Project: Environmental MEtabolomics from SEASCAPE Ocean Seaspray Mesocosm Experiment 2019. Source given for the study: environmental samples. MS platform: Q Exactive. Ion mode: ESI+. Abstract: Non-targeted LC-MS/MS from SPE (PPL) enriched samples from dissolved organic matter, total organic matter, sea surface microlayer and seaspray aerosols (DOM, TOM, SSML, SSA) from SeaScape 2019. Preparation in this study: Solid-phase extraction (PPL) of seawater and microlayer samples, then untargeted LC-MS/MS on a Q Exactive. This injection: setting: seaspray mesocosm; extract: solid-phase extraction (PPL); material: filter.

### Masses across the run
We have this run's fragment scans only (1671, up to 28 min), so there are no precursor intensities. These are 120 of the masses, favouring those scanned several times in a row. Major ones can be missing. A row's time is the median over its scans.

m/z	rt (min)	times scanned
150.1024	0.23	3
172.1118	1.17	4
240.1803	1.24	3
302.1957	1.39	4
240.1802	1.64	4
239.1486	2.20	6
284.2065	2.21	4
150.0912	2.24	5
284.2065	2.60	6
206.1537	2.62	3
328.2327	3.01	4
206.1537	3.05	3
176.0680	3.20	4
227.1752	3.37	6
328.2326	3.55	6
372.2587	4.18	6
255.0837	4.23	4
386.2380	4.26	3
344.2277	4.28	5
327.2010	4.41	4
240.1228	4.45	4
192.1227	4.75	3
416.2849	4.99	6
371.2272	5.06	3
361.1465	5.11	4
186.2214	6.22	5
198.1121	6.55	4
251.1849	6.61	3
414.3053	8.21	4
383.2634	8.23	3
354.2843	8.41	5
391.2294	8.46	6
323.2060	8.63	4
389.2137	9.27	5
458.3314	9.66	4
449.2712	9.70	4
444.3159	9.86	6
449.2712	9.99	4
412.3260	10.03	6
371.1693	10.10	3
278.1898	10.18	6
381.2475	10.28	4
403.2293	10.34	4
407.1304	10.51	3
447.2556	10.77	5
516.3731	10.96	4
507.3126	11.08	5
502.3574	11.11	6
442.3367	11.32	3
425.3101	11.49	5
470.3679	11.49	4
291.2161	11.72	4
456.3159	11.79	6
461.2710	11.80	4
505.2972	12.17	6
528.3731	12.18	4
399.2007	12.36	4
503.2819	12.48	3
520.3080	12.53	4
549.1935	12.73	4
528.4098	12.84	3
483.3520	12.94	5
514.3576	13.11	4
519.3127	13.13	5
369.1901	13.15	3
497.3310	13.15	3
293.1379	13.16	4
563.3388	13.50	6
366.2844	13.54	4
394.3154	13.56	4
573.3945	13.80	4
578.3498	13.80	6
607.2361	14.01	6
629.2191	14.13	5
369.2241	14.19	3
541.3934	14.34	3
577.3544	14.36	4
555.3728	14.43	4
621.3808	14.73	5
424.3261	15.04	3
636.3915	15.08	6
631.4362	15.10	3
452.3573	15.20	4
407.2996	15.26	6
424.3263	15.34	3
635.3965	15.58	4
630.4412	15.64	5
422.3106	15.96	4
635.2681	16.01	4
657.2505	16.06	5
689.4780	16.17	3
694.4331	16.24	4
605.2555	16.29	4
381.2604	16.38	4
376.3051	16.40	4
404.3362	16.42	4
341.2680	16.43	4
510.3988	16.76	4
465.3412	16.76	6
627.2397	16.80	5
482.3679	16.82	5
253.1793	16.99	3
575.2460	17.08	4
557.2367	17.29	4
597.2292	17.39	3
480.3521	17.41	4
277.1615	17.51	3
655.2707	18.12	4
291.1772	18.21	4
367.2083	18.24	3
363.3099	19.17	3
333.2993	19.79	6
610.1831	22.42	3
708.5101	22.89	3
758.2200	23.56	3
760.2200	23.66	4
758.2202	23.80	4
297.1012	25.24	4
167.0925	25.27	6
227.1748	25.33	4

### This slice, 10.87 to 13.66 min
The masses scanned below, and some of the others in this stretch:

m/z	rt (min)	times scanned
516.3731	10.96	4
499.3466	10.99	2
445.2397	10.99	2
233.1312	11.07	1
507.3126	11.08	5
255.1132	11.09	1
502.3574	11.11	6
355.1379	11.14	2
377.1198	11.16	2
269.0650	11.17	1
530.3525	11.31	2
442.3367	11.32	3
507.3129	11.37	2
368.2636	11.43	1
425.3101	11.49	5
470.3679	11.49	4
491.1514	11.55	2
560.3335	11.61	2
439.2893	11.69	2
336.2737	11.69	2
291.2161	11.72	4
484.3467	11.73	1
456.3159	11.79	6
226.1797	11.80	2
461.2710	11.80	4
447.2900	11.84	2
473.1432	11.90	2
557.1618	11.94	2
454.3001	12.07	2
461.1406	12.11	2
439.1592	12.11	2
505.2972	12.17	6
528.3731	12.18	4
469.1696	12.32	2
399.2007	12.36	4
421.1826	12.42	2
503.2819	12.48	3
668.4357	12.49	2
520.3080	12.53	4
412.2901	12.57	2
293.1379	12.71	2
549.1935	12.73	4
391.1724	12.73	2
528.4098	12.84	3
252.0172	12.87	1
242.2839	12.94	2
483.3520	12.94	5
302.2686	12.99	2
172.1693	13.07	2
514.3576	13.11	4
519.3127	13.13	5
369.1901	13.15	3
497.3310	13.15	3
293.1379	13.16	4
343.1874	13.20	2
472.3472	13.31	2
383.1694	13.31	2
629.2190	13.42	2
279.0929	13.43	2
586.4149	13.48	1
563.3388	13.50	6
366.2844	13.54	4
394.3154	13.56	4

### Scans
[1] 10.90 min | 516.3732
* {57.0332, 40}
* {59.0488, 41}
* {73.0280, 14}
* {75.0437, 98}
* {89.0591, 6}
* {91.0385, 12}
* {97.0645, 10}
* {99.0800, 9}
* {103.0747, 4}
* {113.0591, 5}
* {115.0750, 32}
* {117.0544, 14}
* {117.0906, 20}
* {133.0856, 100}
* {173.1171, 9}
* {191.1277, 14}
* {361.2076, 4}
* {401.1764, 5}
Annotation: C24H54NO10+; most likely C24H50O10 as [M+NH4]+. No structure assigned.
Peaks:
- 57.0332 C3H5O+
- 59.0488 C3H7O+
- 73.0280 C3H5O2+
- 75.0437 C3H7O2+
- 89.0591 C4H9O2+
- 91.0385 C3H7O3+
- 97.0645 C6H9O+
- 99.0800 C6H11O+
- 103.0747 C5H11O2+
- 113.0591 C6H9O2+
- 115.0750 C6H11O2+
- 117.0544 C5H9O3+
- 117.0906 C6H13O2+
- 133.0856 C6H13O3+
- 173.1171 C9H17O3+
- 191.1277 C9H19O4+

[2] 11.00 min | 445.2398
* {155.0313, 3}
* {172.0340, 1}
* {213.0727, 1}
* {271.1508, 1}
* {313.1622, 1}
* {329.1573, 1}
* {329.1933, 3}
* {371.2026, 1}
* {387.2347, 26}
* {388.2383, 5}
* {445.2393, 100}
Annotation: Best ion formula, uncertain: C20H38NaO9+. Another ion of the same compound would help confirm this.
Peaks:
- 155.0313 C5H8NaO4+
- 271.1508 C12H24NaO5+
- 329.1933 C15H30NaO6+
- 371.2026 C17H32NaO7+ loss of C3H6O2
- 387.2347 C18H36NaO7+ loss of C2H2O2
- 445.2393 precursor

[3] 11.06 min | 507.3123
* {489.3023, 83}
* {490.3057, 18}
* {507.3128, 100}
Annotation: Best ion formula, uncertain: C23H48NaO10+. Another ion of the same compound would help confirm this.
Peaks:
- 489.3023 C23H46NaO9+ loss of H2O
- 507.3128 precursor

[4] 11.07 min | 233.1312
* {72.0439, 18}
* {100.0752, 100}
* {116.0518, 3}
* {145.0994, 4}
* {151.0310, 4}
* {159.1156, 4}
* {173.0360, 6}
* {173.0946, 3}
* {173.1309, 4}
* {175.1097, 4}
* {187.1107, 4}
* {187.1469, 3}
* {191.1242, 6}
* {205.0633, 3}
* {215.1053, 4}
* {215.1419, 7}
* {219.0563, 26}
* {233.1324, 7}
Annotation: By mass alone: 100.0752 C5H10NO+, 72.0439 C3H6NO+.

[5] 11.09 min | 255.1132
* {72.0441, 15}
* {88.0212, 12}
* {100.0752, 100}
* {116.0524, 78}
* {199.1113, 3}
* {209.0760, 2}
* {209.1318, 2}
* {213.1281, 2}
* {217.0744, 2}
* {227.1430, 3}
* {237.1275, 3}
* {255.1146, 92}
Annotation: [M+Na]+ of C10H20N2O2S; best candidate, uncertain: diethylcarbamothioyl N,N-diethylcarbamate, CCN(CC)C(=O)OC(=S)N(CC)CC.
Peaks:
- 72.0441 C3H6NO+
- 88.0212 C3H6NS+
- 100.0752 C5H10NO+
- 116.0524 C5H10NS+
- 255.1146 precursor

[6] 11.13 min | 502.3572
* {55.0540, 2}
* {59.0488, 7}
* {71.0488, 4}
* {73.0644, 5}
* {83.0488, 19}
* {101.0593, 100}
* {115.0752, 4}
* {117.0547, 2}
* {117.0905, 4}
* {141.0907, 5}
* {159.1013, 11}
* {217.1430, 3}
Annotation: Best ion formula, uncertain: C23H52NO10+.
Peaks:
- 59.0488 C3H7O+
- 73.0644 C4H9O+
- 83.0488 C5H7O+
- 101.0593 C5H9O2+
- 117.0905 C6H13O2+
- 141.0907 C8H13O2+
- 159.1013 C8H15O3+

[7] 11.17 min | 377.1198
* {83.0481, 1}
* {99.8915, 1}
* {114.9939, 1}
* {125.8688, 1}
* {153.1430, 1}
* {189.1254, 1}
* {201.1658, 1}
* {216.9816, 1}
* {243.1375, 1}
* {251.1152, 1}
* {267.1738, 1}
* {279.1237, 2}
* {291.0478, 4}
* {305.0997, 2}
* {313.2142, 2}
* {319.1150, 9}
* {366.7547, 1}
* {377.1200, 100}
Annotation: Best ion formula, uncertain: C17H22NaO8+. This scan alone may not settle the call.

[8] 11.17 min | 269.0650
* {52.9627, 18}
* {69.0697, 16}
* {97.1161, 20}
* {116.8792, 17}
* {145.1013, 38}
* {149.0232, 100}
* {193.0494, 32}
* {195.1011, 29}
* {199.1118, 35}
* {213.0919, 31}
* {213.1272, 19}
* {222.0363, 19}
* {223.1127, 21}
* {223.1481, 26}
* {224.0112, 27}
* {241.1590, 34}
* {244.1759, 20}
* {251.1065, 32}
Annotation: Best ion formula, uncertain: C12H13O7+. This scan alone may not settle the call.

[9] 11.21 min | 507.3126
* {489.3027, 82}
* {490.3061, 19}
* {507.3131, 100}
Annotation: Best ion formula, uncertain: C23H48NaO10+. Another ion of the same compound would help confirm this.
Peaks:
- 489.3027 C23H46NaO9+ loss of H2O
- 507.3131 precursor

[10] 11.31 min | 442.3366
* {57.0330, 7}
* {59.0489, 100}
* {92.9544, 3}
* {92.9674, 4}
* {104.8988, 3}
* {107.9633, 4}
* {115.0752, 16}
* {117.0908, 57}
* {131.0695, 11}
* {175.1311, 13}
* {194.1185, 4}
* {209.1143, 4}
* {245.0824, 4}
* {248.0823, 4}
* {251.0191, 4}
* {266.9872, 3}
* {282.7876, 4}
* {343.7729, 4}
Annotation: [M+NH4]+ of C21H44O8, probably PPG (7), CC(O)COC(C)COC(C)COC(C)COC(C)COC(C)COC(C)CO. Class: Organooxygen compounds.
Peaks:
- 57.0330 C3H5O+
- 59.0489 C3H7O+
- 115.0752 C6H11O2+
- 117.0908 C6H13O2+
- 131.0695 C6H11O3+
Structure candidates for C21H44O8 [M+NH4]+, most likely first:
- PPG (7), CC(O)COC(C)COC(C)COC(C)COC(C)COC(C)COC(C)CO 0.83
- CC(O)COCC(C)OCC(C)OCC(C)OCC(C)OCC(C)OCC(C)O 0.03
- not listed 0.14

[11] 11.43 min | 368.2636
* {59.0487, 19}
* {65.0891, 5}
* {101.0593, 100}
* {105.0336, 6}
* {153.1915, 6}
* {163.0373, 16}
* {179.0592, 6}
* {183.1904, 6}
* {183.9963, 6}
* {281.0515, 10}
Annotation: C17H38NO7+; most likely C17H34O7 as [M+NH4]+. No structure assigned. This scan alone may not settle the call.
Peaks:
- 59.0487 C3H7O+
- 101.0593 C5H9O2+
- 105.0336 C7H5O+

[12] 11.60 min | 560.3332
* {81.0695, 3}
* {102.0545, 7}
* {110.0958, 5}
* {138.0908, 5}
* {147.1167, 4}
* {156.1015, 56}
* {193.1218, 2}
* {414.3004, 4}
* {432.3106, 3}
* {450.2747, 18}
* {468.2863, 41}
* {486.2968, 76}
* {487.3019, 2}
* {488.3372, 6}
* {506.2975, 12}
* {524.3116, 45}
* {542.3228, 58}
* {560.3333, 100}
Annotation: Neutral losses: H2O to 542.3228, 2 H2O to 524.3116. Candidate ion formulas, none certain: C28H51NO8P+ 0.82; C30H46N3O7+ 0.08. Top candidate: [M+H]+ of C28H50NO8P. If C28H51NO8P+: fragments: 542.3228 C28H49NO7P+, 524.3116 C28H47NO6P+, 486.2968 C25H45NO6P+, 468.2863 C25H43NO5P+, 450.2747 C25H41NO4P+, 432.3106 C26H42NO4+, 414.3004 C26H40NO3+, 156.1015 C8H14NO2+, 147.1167 C11H15+, 138.0908 C8H12NO+, 110.0958 C7H12N+, 102.0545 C4H8NO2+.

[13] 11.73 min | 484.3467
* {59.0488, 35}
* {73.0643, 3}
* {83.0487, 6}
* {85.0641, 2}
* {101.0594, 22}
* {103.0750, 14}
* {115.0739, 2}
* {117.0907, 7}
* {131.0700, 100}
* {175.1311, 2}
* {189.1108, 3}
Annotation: C23H50NO9+; most likely C23H46O9 as [M+NH4]+. No structure assigned.
Peaks:
- 59.0488 C3H7O+
- 83.0487 C5H7O+
- 101.0594 C5H9O2+
- 103.0750 C5H11O2+
- 117.0907 C6H13O2+
- 131.0700 C6H11O3+

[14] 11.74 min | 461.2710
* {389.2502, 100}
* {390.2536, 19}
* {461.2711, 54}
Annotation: C21H42NaO9+; most likely C21H42O9 as [M+Na]+. No structure assigned.
Peaks:
- 389.2502 C18H38NaO7+ loss of C3H4O2
- 461.2711 precursor
Structure candidates for C21H42O9 [M+Na]+, most likely first:
- CC(O)COC(C)COC(C)COC(C)COC(C)COC(C)COCCC(=O)O 0.24
- CC(O)COC(C)COC(C)COC(C)COC(C)COC(C)COC(C)C(=O)O (in silico) 0.11
- not listed 0.65

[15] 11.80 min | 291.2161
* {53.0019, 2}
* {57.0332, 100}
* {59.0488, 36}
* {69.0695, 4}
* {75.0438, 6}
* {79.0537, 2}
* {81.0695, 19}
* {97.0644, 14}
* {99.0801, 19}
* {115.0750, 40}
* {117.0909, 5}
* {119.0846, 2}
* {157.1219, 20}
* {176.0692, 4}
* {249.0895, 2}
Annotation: Tentatively C=CCOCC(C)OCC(C)OCC(C)OCC(C)O or a related isomer (C15H30O5, [M+H]+).
Peaks:
- 57.0332 C3H5O+
- 59.0488 C3H7O+
- 75.0438 C3H7O2+
- 81.0695 C6H9+
- 97.0644 C6H9O+
- 99.0801 C6H11O+
- 115.0750 C6H11O2+
- 117.0909 C6H13O2+
- 157.1219 C9H17O2+
Structure candidates for C15H30O5 [M+H]+, most likely first:
- C=CCOCC(C)OCC(C)OCC(C)OCC(C)O 0.40
- 2-[2-[2-(2-prop-2-enoxypropoxy)propoxy]propoxy]propan-1-ol, C=CCOC(C)COC(C)COC(C)COC(C)CO 0.18
- not listed 0.42

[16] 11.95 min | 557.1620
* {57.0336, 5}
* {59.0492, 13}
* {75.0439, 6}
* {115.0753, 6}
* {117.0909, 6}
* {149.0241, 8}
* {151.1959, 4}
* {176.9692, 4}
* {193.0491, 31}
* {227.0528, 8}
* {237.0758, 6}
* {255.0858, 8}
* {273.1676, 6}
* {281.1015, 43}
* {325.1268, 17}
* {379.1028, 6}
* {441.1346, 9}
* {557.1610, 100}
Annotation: Best ion formula, uncertain: C26H30NaO12+.
Peaks:
- 57.0336 C3H5O+
- 59.0492 C3H7O+
- 75.0439 C3H7O2+
- 115.0753 C6H11O2+
- 117.0909 C6H13O2+
- 193.0491 C10H9O4+
- 227.0528 C8H12NaO6+
- 237.0758 C12H13O5+
- 255.0858 C12H15O6+
- 281.1015 C14H17O6+
- 325.1268 C16H21O7+
- 441.1346 C18H26NaO11+
- 557.1610 precursor

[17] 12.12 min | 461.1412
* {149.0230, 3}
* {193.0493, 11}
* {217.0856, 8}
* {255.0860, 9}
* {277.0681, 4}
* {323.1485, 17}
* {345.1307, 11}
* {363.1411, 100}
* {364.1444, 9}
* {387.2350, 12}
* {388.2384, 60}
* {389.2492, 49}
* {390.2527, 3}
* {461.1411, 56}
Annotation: C21H26NaO10+; most likely C21H26O10 as [M+Na]+. No structure assigned.
Peaks:
- 193.0493 C10H9O4+
- 217.0856 C13H13O3+
- 255.0860 C12H15O6+
- 277.0681 C12H14NaO6+
- 323.1485 C17H23O6+
- 345.1307 C17H22NaO6+
- 363.1411 C17H24NaO7+ loss of C4H2O3
- 461.1411 precursor

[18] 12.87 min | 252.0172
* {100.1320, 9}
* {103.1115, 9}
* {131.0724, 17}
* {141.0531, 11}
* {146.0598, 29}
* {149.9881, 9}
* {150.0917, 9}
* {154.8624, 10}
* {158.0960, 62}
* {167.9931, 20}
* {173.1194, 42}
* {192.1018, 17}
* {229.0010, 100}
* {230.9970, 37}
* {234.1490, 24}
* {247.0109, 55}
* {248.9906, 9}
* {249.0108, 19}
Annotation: Unassigned.

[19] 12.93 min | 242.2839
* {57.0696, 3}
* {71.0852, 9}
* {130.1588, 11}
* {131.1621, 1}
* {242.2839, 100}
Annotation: Ion formula C16H36N+; adduct and structure open. Class: Organonitrogen compounds.
Peaks:
- 57.0696 C4H9+
- 71.0852 C5H11+
- 130.1588 C8H20N+
- 242.2839 precursor

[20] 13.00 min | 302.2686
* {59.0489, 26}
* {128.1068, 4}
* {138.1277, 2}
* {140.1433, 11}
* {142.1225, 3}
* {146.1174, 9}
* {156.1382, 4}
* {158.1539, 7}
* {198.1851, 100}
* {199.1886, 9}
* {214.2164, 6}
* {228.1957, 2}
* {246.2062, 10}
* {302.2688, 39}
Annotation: Ion formula C17H36NO3+; adduct and structure open.
Peaks:
- 59.0489 C3H7O+
- 140.1433 C9H18N+
- 146.1174 C7H16NO2+
- 156.1382 C9H18NO+
- 158.1539 C9H20NO+
- 198.1851 C12H24NO+
- 214.2164 C13H28NO+ loss of C4H8O2
- 246.2062 C13H28NO3+ loss of C4H8
- 302.2688 precursor

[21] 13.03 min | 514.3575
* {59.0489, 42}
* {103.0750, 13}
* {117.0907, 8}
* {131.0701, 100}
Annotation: C24H52NO10+; most likely C24H48O10 as [M+NH4]+. No structure assigned.
Peaks:
- 59.0489 C3H7O+
- 103.0750 C5H11O2+
- 117.0907 C6H13O2+
- 131.0701 C6H11O3+
Structure candidates for C24H48O10 [M+NH4]+, most likely first:
- CC(O)COC(C)COC(C)COC(C)COC(C)COC(C)COC(C)COC(C)C(=O)O (in silico) 0.16
- CC(O)COC(C)COC(C)COC(C)C(=O)OC(C)COC(C)COC(C)COC(C)CO 0.08
- CC(O)COC(C)COC(C)COC(C)COC(C)COC(C)COC(C)COCCC(=O)O 0.04
- not listed 0.72

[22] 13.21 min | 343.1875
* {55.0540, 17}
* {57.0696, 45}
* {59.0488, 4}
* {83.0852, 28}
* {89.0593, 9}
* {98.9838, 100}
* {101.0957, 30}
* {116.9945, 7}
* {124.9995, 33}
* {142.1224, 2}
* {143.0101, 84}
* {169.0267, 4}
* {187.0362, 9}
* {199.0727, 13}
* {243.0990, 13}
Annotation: C14H32O7P+; most likely C14H31O7P as [M+H]+. No structure assigned. Class: Organic phosphoric acids and derivatives.
Peaks:
- 55.0540 C4H7+
- 57.0696 C4H9+
- 59.0488 C3H7O+
- 83.0852 C6H11+
- 89.0593 C4H9O2+
- 98.9838 H4O4P+
- 101.0957 C6H13O+
- 124.9995 C2H6O4P+
- 143.0101 C2H8O5P+
- 187.0362 C4H12O6P+
- 199.0727 C6H16O5P+
- 243.0990 C8H20O6P+

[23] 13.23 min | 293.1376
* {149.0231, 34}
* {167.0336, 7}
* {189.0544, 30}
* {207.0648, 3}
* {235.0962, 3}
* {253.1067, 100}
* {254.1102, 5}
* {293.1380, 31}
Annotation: Best ion formula, uncertain: C16H21O5+.
Peaks:
- 149.0231 C8H5O3+
- 167.0336 C8H7O4+
- 189.0544 C11H9O3+
- 253.1067 C13H17O5+ loss of C3H4
- 293.1380 precursor

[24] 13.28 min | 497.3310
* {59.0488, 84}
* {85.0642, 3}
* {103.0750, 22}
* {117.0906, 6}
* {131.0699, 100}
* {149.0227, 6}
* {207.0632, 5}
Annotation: This mass peaks at the same time as that of scan 21, and the two masses fit one molecule, C24H48O10, as [M+NH4]+ there and [M+H]+ here. That would make the ion C24H49O10+.
Peaks:
- 59.0488 C3H7O+
- 103.0750 C5H11O2+
- 117.0906 C6H13O2+
- 131.0699 C6H11O3+
- 149.0227 C8H5O3+

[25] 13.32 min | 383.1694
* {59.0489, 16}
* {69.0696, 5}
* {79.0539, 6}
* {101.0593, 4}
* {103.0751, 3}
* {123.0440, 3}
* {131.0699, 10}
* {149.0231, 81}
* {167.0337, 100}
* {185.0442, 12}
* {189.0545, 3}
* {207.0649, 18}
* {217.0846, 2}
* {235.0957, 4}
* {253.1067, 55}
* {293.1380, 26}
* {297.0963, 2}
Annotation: C19H27O8+; most likely C19H26O8 as [M+H]+. No structure assigned.
Peaks:
- 59.0489 C3H7O+
- 69.0696 C5H9+
- 79.0539 C6H7+
- 131.0699 C6H11O3+
- 149.0231 C8H5O3+
- 167.0337 C8H7O4+
- 185.0442 C8H9O5+
- 207.0649 C11H11O4+
- 253.1067 C13H17O5+
- 293.1380 C16H21O5+ loss of C3H6O3

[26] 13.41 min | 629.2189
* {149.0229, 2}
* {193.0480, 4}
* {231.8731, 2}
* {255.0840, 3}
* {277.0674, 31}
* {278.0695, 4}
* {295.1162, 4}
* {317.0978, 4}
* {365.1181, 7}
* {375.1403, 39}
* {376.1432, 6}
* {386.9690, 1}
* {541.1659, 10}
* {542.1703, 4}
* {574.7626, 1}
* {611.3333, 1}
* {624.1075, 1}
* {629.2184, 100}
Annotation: C30H38NaO13+; most likely C30H38O13 as [M+Na]+. No structure assigned.
Peaks:
- 149.0229 C8H5O3+
- 255.0840 C10H16NaO6+
- 277.0674 C12H14NaO6+
- 295.1162 C15H19O6+
- 317.0978 C15H18NaO6+
- 375.1403 C18H24NaO7+
- 541.1659 C26H30NaO11+ loss of C4H8O2
- 629.2184 precursor

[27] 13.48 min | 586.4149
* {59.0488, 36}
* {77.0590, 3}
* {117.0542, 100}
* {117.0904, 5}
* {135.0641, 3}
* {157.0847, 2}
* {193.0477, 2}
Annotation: C28H60NO11+; most likely C28H56O11 as [M+NH4]+. No structure assigned.
Peaks:
- 59.0488 C3H7O+
- 117.0542 C5H9O3+
- 117.0904 C6H13O2+

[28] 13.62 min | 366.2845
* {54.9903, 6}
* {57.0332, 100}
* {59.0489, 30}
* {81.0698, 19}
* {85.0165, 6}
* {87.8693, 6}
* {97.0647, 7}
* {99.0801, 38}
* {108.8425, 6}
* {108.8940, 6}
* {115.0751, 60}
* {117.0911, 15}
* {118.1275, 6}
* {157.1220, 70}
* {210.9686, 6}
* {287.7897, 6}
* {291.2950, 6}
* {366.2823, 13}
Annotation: C18H40NO6+; most likely C18H36O6 as [M+NH4]+. No structure assigned.
Peaks:
- 57.0332 C3H5O+
- 59.0489 C3H7O+
- 81.0698 C6H9+
- 97.0647 C6H9O+
- 99.0801 C6H11O+
- 115.0751 C6H11O2+
- 117.0911 C6H13O2+
- 157.1220 C9H17O2+
- 366.2823 precursor
Structure candidates for C18H36O6 [M+NH4]+, most likely first:
- C=CCOCC(C)OCC(C)OCC(C)OCC(C)OCC(C)O 0.38
- C=CCOC(C)COC(C)COC(C)COC(C)COC(C)CO 0.17
- CC1COC(C)COC(C)COC(C)COC(C)COC(C)CO1 0.16
- not listed 0.29

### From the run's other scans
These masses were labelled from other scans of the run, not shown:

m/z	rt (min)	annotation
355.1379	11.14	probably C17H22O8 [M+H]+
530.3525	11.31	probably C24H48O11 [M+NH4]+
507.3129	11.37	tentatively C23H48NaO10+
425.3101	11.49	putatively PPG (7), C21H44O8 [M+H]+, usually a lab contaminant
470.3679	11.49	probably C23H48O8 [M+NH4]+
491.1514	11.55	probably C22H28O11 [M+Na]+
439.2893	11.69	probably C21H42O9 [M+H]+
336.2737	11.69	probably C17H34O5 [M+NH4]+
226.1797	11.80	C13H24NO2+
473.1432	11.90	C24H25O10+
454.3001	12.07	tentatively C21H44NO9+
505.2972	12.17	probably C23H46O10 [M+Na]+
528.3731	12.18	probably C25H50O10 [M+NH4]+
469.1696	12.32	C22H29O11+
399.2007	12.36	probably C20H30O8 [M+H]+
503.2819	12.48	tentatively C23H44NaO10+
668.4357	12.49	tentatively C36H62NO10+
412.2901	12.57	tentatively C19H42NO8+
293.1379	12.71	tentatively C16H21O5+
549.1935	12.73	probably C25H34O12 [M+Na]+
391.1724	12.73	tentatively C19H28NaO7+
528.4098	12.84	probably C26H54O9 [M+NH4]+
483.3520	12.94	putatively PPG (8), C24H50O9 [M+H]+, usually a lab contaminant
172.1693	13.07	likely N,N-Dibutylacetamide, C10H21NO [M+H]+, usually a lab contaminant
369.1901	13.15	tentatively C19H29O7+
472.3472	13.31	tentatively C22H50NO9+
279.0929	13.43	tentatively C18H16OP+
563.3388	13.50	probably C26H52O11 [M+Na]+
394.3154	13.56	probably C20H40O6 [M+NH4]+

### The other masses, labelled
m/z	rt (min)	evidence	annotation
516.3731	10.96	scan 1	probably C24H50O10 [M+NH4]+
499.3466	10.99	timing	probably [M+H]+ of the molecule that gives 516.3731 (C24H50O10)
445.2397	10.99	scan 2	tentatively C20H38NaO9+
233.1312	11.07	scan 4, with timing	probably [M+H]+ of the molecule that gives 255.1132 (tentatively diethylcarbamothioyl N,N-diethylcarbamate)
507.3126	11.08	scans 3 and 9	tentatively C23H48NaO10+
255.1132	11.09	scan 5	tentatively diethylcarbamothioyl N,N-diethylcarbamate, C10H20N2O2S [M+Na]+
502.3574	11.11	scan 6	tentatively C23H52NO10+
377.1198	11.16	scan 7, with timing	probably [M+Na]+ of the molecule that gives 355.1379 (C17H22O8)
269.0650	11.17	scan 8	tentatively C12H13O7+
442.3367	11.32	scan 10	likely PPG (7), C21H44O8 [M+NH4]+, usually a lab contaminant
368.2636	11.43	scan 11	probably C17H34O7 [M+NH4]+
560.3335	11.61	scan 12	unlabelled
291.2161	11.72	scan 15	tentatively C=CCOCC(C)OCC(C)OCC(C)OCC(C)O or an isomer, C15H30O5 [M+H]+, usually a lab contaminant
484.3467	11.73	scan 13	probably C23H46O9 [M+NH4]+
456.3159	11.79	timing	probably [M+NH4]+ of the molecule that gives 461.2710 (C21H42O9)
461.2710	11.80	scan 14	probably C21H42O9 [M+Na]+
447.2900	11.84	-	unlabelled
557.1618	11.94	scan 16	tentatively C26H30NaO12+
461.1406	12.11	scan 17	probably C21H26O10 [M+Na]+
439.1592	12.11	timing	probably [M+H]+ of the molecule that gives 461.1406 (C21H26O10)
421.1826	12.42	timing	probably [M+Na]+ of the molecule that gives 399.2007 (C20H30O8)
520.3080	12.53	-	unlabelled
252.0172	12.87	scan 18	unlabelled
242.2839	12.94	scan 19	C16H36N+
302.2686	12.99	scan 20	C17H36NO3+
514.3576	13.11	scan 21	probably C24H48O10 [M+NH4]+
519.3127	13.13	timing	probably [M+Na]+ of the molecule that gives 514.3576 (C24H48O10)
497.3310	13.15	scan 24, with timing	probably [M+H]+ of the molecule that gives 514.3576 (C24H48O10)
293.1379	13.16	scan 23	tentatively C16H21O5+
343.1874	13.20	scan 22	probably C14H31O7P [M+H]+
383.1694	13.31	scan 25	probably C19H26O8 [M+H]+
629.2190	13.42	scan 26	probably C30H38O13 [M+Na]+
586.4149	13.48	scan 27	probably C28H56O11 [M+NH4]+
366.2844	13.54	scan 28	probably C18H36O6 [M+NH4]+

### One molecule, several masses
- At 10.96 min, 2 masses probably come from one molecule, C24H50O10: 516.3731 [M+NH4]+ and 499.3466 [M+H]+.
- At 11.09 min, 2 masses probably come from one molecule, tentatively diethylcarbamothioyl N,N-diethylcarbamate (C10H20N2O2S): 255.1132 [M+Na]+ and 233.1312 [M+H]+.
- At 11.14 min, 2 masses probably come from one molecule, C17H22O8: 355.1379 [M+H]+ and 377.1198 [M+Na]+.
- At 11.80 min, 2 masses probably come from one molecule, C21H42O9: 461.2710 [M+Na]+ and 456.3159 [M+NH4]+.
- At 12.11 min, 2 masses probably come from one molecule, C21H26O10: 461.1406 [M+Na]+ and 439.1592 [M+H]+.
- At 12.36 min, 2 masses probably come from one molecule, C20H30O8: 399.2007 [M+H]+ and 421.1826 [M+Na]+.
- At 13.11 min, 3 masses probably come from one molecule, C24H48O10: 514.3576 [M+NH4]+, 497.3310 [M+H]+ and 519.3127 [M+Na]+.